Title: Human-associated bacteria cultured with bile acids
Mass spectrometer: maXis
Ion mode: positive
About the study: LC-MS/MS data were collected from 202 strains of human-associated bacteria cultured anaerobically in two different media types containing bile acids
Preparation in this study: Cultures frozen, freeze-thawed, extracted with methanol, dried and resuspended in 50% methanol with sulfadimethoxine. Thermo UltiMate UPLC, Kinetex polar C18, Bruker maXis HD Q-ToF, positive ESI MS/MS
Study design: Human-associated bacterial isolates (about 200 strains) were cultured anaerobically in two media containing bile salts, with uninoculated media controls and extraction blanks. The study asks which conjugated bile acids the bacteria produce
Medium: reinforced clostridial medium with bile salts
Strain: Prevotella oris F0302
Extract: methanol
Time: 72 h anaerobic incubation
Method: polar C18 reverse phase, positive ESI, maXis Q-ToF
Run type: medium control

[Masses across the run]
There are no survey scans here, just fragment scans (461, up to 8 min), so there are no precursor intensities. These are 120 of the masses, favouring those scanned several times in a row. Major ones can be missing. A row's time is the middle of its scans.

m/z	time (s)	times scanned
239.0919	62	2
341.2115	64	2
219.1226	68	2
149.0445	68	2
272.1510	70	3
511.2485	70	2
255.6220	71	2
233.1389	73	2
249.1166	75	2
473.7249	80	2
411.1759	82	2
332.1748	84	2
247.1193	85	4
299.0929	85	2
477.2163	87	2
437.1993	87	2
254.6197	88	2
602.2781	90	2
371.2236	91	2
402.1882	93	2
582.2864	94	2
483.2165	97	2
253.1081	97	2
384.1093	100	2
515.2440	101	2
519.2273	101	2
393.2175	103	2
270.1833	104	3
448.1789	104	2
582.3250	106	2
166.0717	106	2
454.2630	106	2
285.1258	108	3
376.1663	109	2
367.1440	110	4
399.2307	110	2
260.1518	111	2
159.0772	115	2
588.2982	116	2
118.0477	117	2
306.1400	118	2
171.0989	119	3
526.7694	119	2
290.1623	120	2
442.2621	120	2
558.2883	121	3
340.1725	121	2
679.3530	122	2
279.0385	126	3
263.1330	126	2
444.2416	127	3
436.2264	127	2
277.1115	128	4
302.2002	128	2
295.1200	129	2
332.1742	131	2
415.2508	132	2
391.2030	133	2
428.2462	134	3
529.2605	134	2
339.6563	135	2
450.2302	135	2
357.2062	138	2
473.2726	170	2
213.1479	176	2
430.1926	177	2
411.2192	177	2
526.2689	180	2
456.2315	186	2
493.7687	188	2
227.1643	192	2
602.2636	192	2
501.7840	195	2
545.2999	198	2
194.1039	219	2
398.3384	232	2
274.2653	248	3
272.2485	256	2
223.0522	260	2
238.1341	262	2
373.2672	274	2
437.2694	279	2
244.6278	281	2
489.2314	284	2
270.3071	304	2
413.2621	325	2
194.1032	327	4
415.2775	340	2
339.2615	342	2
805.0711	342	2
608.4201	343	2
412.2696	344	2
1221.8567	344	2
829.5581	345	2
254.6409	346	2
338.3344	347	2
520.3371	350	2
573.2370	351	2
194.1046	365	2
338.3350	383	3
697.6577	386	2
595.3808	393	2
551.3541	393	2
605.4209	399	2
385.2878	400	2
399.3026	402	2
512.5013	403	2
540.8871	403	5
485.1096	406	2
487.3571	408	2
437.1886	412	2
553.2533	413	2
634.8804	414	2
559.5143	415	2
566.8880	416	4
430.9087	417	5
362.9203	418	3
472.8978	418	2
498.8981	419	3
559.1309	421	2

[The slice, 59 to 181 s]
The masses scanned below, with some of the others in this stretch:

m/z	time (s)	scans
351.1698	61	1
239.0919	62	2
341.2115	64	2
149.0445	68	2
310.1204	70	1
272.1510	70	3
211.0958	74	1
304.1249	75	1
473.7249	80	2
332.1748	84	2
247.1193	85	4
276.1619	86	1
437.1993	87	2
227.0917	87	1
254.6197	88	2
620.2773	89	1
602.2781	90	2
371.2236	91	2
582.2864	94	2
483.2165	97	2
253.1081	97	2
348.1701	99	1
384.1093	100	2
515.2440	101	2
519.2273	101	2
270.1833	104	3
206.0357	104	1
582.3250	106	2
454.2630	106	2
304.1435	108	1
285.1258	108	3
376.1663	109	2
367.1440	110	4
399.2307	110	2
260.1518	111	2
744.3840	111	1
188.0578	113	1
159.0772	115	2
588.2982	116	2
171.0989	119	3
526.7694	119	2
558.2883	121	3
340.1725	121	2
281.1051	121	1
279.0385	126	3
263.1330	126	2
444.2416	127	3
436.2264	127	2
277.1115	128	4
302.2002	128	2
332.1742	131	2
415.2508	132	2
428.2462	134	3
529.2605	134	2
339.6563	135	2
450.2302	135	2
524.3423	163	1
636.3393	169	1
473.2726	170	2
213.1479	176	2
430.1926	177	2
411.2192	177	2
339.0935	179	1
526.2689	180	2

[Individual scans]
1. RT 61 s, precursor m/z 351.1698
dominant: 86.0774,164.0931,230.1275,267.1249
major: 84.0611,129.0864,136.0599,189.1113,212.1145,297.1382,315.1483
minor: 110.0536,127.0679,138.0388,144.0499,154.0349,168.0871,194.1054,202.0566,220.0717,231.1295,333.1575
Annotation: Precursor loses 2 H2O to 315.1483, 3 H2O to 297.1382.

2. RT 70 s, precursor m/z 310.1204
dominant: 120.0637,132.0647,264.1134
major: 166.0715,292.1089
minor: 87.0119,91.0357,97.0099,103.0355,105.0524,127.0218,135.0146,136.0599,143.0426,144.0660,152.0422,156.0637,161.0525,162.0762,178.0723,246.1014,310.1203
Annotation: Precursor loses H2O to 292.1089. Fragments with one fitting formula: 144.0660 C6H10NO3+, 132.0647 C5H10NO3+.

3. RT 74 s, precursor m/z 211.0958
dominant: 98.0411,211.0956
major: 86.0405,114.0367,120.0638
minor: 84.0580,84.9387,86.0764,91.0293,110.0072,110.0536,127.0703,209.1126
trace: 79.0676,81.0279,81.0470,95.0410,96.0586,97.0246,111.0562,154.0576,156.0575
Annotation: Fragments with one fitting formula: 91.0293 C5H3N2+.

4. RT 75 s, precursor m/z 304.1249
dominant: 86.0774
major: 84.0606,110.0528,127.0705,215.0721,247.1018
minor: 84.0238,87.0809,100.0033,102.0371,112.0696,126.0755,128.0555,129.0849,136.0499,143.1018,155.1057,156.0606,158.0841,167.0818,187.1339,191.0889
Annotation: Fragments with one fitting formula: 100.0033 C3H2NO3+.

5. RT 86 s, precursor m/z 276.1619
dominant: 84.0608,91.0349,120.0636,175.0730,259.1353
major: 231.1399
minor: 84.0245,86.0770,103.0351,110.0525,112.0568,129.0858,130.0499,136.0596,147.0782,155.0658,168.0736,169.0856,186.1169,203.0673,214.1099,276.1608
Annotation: Precursor loses NH3 to 259.1353, CH3NO to 231.1399. Fragments with one fitting formula: 130.0499 C5H8NO3+.

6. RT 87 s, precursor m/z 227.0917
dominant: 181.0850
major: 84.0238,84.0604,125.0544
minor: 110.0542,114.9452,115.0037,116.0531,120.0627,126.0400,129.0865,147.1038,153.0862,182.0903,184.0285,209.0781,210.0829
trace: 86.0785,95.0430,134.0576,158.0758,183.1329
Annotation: Best ion formula, uncertain: C11H15O5+. The call may need more than this one scan. Some main peaks are unassigned, so the spectrum may be mixed.

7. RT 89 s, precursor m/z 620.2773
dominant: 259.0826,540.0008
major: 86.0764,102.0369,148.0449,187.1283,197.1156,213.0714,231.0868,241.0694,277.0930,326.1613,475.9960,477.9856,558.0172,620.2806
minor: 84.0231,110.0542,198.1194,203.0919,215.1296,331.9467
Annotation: The ion is C25H42N5O13+. This scan alone may not settle the call.

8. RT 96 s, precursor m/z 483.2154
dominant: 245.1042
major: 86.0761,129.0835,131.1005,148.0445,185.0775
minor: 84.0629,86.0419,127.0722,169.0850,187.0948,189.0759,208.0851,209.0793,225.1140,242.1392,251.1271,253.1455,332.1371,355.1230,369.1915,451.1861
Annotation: Unassigned.

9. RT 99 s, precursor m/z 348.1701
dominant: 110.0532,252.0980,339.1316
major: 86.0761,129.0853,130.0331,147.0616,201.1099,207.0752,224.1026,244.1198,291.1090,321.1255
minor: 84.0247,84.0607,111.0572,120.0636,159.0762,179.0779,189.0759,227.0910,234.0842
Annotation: Fragments with one fitting formula: 159.0762 C6H11N2O3+.

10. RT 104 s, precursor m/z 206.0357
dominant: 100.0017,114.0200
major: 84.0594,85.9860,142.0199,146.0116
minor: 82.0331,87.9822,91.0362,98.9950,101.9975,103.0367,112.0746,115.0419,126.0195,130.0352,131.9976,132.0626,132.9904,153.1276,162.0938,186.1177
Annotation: Precursor loses CH2O2 + H2O to 142.0199.

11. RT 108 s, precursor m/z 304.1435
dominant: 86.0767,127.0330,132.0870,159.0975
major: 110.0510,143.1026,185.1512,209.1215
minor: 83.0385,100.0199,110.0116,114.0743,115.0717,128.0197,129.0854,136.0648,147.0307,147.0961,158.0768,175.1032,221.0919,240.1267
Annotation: Precursor loses CH2O2 + H2O to 240.1267.

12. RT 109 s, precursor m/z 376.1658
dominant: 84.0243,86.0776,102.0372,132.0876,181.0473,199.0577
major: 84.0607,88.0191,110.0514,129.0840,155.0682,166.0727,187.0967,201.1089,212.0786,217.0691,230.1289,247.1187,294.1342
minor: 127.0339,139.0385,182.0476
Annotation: Best ion formula, uncertain: C19H23FN3O4+. This scan alone may not settle the call.

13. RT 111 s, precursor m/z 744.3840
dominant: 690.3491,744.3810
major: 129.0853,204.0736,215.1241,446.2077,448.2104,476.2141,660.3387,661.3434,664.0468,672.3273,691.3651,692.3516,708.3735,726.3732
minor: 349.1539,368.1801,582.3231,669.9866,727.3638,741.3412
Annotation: Precursor loses H2O to 726.3732, 3 H2O to 690.3491.

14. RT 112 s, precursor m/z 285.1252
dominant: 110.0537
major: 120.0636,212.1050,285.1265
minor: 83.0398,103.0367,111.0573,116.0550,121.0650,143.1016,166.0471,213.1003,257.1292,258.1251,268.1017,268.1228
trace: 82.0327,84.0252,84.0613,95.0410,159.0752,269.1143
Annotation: Best ion formula, uncertain: C11H22N2NaO3S+. Another ion of the same compound would help confirm this. Some main peaks are unassigned, so the spectrum may be mixed.

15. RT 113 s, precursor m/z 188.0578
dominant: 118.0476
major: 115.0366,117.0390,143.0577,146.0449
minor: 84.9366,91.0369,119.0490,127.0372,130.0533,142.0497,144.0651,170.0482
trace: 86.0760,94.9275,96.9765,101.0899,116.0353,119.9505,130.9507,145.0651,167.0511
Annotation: Precursor loses H2O to 170.0482.

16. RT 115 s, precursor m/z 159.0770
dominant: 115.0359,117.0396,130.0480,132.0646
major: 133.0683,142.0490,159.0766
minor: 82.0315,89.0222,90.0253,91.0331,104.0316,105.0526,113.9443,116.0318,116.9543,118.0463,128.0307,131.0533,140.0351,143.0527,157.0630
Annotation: Fragments with one fitting formula: 142.0490 C6H8NO3+, 132.0646 C5H10NO3+.

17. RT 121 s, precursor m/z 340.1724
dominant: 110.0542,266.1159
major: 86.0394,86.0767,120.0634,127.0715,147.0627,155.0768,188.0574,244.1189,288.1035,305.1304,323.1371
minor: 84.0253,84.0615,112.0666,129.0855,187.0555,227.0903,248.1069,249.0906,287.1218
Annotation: Unknown.

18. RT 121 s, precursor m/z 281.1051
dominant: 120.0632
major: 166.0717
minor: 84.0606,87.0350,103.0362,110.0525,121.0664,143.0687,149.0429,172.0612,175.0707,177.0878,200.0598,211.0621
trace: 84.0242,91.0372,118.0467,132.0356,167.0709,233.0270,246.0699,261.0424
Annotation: Likely magnesium adduct ion: MgC11H19N3O2S+. (p = 0.56)

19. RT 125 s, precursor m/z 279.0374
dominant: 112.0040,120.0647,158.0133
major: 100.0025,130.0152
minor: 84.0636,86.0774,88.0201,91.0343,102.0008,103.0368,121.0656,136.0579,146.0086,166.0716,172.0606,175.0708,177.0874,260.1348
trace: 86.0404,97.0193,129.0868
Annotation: Fragments with one fitting formula: 120.0647 C4H10NO3+, 100.0025 C3H2NO3+.

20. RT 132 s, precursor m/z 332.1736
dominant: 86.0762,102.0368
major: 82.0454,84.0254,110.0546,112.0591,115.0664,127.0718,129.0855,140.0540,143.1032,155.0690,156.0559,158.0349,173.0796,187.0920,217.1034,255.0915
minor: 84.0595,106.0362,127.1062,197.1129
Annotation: Not annotated.

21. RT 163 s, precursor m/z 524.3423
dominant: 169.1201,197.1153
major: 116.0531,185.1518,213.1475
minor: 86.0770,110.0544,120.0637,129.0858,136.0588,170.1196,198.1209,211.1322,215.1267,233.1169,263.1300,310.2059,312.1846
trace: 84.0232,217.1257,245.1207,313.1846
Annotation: Tentatively CC(C)CC(NC(=O)C(N)C(C)C)C(=O)N1CCCC1C(=O)NC(C(=O)N1CCCC1C(=O)O)C(C)C or a related isomer (C26H45N5O6, [M+H]+). This scan alone may not settle the call. (p = 0.51).
Peak formulas, by exact mass: 197.1153: C9H15N3O2+•; 211.1322: C12H19O3+; 213.1475: C12H21O3+; 233.1169: C14H17O3+; 263.1300: C16H15N4+
Candidates for C26H45N5O6 [M+H]+, with the chance of each: CC(C)CC(NC(=O)C(N)C(C)C)C(=O)N1CCCC1C(=O)NC(C(=O)N1CCCC1C(=O)O)C(C)C: 0.36; CCC(C)C(NC(=O)C(N)C(C)C)C(=O)N1CCCC1C(=O)NC(C(=O)N1CCCC1C(=O)O)C(C)C (in silico): 0.04; not listed: 0.60

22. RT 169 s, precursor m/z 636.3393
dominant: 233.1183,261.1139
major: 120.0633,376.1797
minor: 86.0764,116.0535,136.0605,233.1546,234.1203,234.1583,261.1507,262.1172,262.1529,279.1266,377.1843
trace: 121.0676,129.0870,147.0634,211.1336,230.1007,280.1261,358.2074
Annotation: C34H46N5O7+; most likely C34H45N5O7 as [M+H]+. No structure assigned. This scan alone may not settle the call. (p = 0.91).
Peak formulas, by exact mass: 136.0605: C4H10NO4+; 211.1336: C12H19O3+; 233.1183: C14H17O3+; 233.1546: C15H21O2+; 261.1139: C16H13N4+; 261.1507: C19H19N+•; 279.1266: C18H17NO2+•; 280.1261: C8H18N5O6+; 376.1797: C23H24N2O3+•

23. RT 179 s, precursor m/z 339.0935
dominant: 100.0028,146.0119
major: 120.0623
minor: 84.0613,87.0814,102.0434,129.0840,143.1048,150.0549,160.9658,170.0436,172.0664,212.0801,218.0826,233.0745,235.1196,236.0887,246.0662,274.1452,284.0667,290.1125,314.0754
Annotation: Fragments with one fitting formula: 100.0028 C3H2NO3+, 87.0814 C5H11O+.

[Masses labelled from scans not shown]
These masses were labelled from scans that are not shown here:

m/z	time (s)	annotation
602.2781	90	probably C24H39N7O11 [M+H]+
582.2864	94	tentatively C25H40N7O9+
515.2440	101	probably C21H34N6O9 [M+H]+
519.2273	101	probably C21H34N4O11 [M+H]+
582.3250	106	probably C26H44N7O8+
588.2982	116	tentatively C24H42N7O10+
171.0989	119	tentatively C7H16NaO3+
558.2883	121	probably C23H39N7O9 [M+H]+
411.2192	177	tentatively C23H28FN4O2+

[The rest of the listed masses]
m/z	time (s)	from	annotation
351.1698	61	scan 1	no label
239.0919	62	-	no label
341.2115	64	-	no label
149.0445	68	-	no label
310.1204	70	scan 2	no label
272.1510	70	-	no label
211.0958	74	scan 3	no label
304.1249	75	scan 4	no label
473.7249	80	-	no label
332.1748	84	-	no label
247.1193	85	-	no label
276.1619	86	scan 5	no label
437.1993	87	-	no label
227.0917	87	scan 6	tentatively C11H15O5+ (the spectrum may be mixed)
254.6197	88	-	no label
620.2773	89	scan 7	probably C25H42N5O13+
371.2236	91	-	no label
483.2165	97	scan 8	no label
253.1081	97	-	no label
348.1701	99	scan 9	no label
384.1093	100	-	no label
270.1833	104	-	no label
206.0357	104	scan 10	no label
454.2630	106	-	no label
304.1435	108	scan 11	no label
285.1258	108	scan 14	tentatively C11H22N2NaO3S+ (the spectrum may be mixed)
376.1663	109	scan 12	tentatively C19H23FN3O4+
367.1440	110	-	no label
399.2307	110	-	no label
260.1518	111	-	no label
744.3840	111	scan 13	no label
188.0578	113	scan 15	no label
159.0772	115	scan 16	no label
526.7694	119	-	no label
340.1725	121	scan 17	no label
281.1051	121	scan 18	probably a magnesium adduct ion
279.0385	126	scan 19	no label
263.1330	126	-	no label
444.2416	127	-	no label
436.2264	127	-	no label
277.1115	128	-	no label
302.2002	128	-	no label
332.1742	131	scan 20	no label
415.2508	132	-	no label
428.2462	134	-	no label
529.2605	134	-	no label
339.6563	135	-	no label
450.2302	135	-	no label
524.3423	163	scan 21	tentatively CC(C)CC(NC(=O)C(N)C(C)C)C(=O)N1CCCC1C(=O)NC(C(=O)N1CCCC1C(=O)O)C(C)C or an isomer, C26H45N5O6 [M+H]+
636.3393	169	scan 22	probably C34H45N5O7 [M+H]+
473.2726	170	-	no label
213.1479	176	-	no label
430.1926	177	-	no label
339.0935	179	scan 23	no label
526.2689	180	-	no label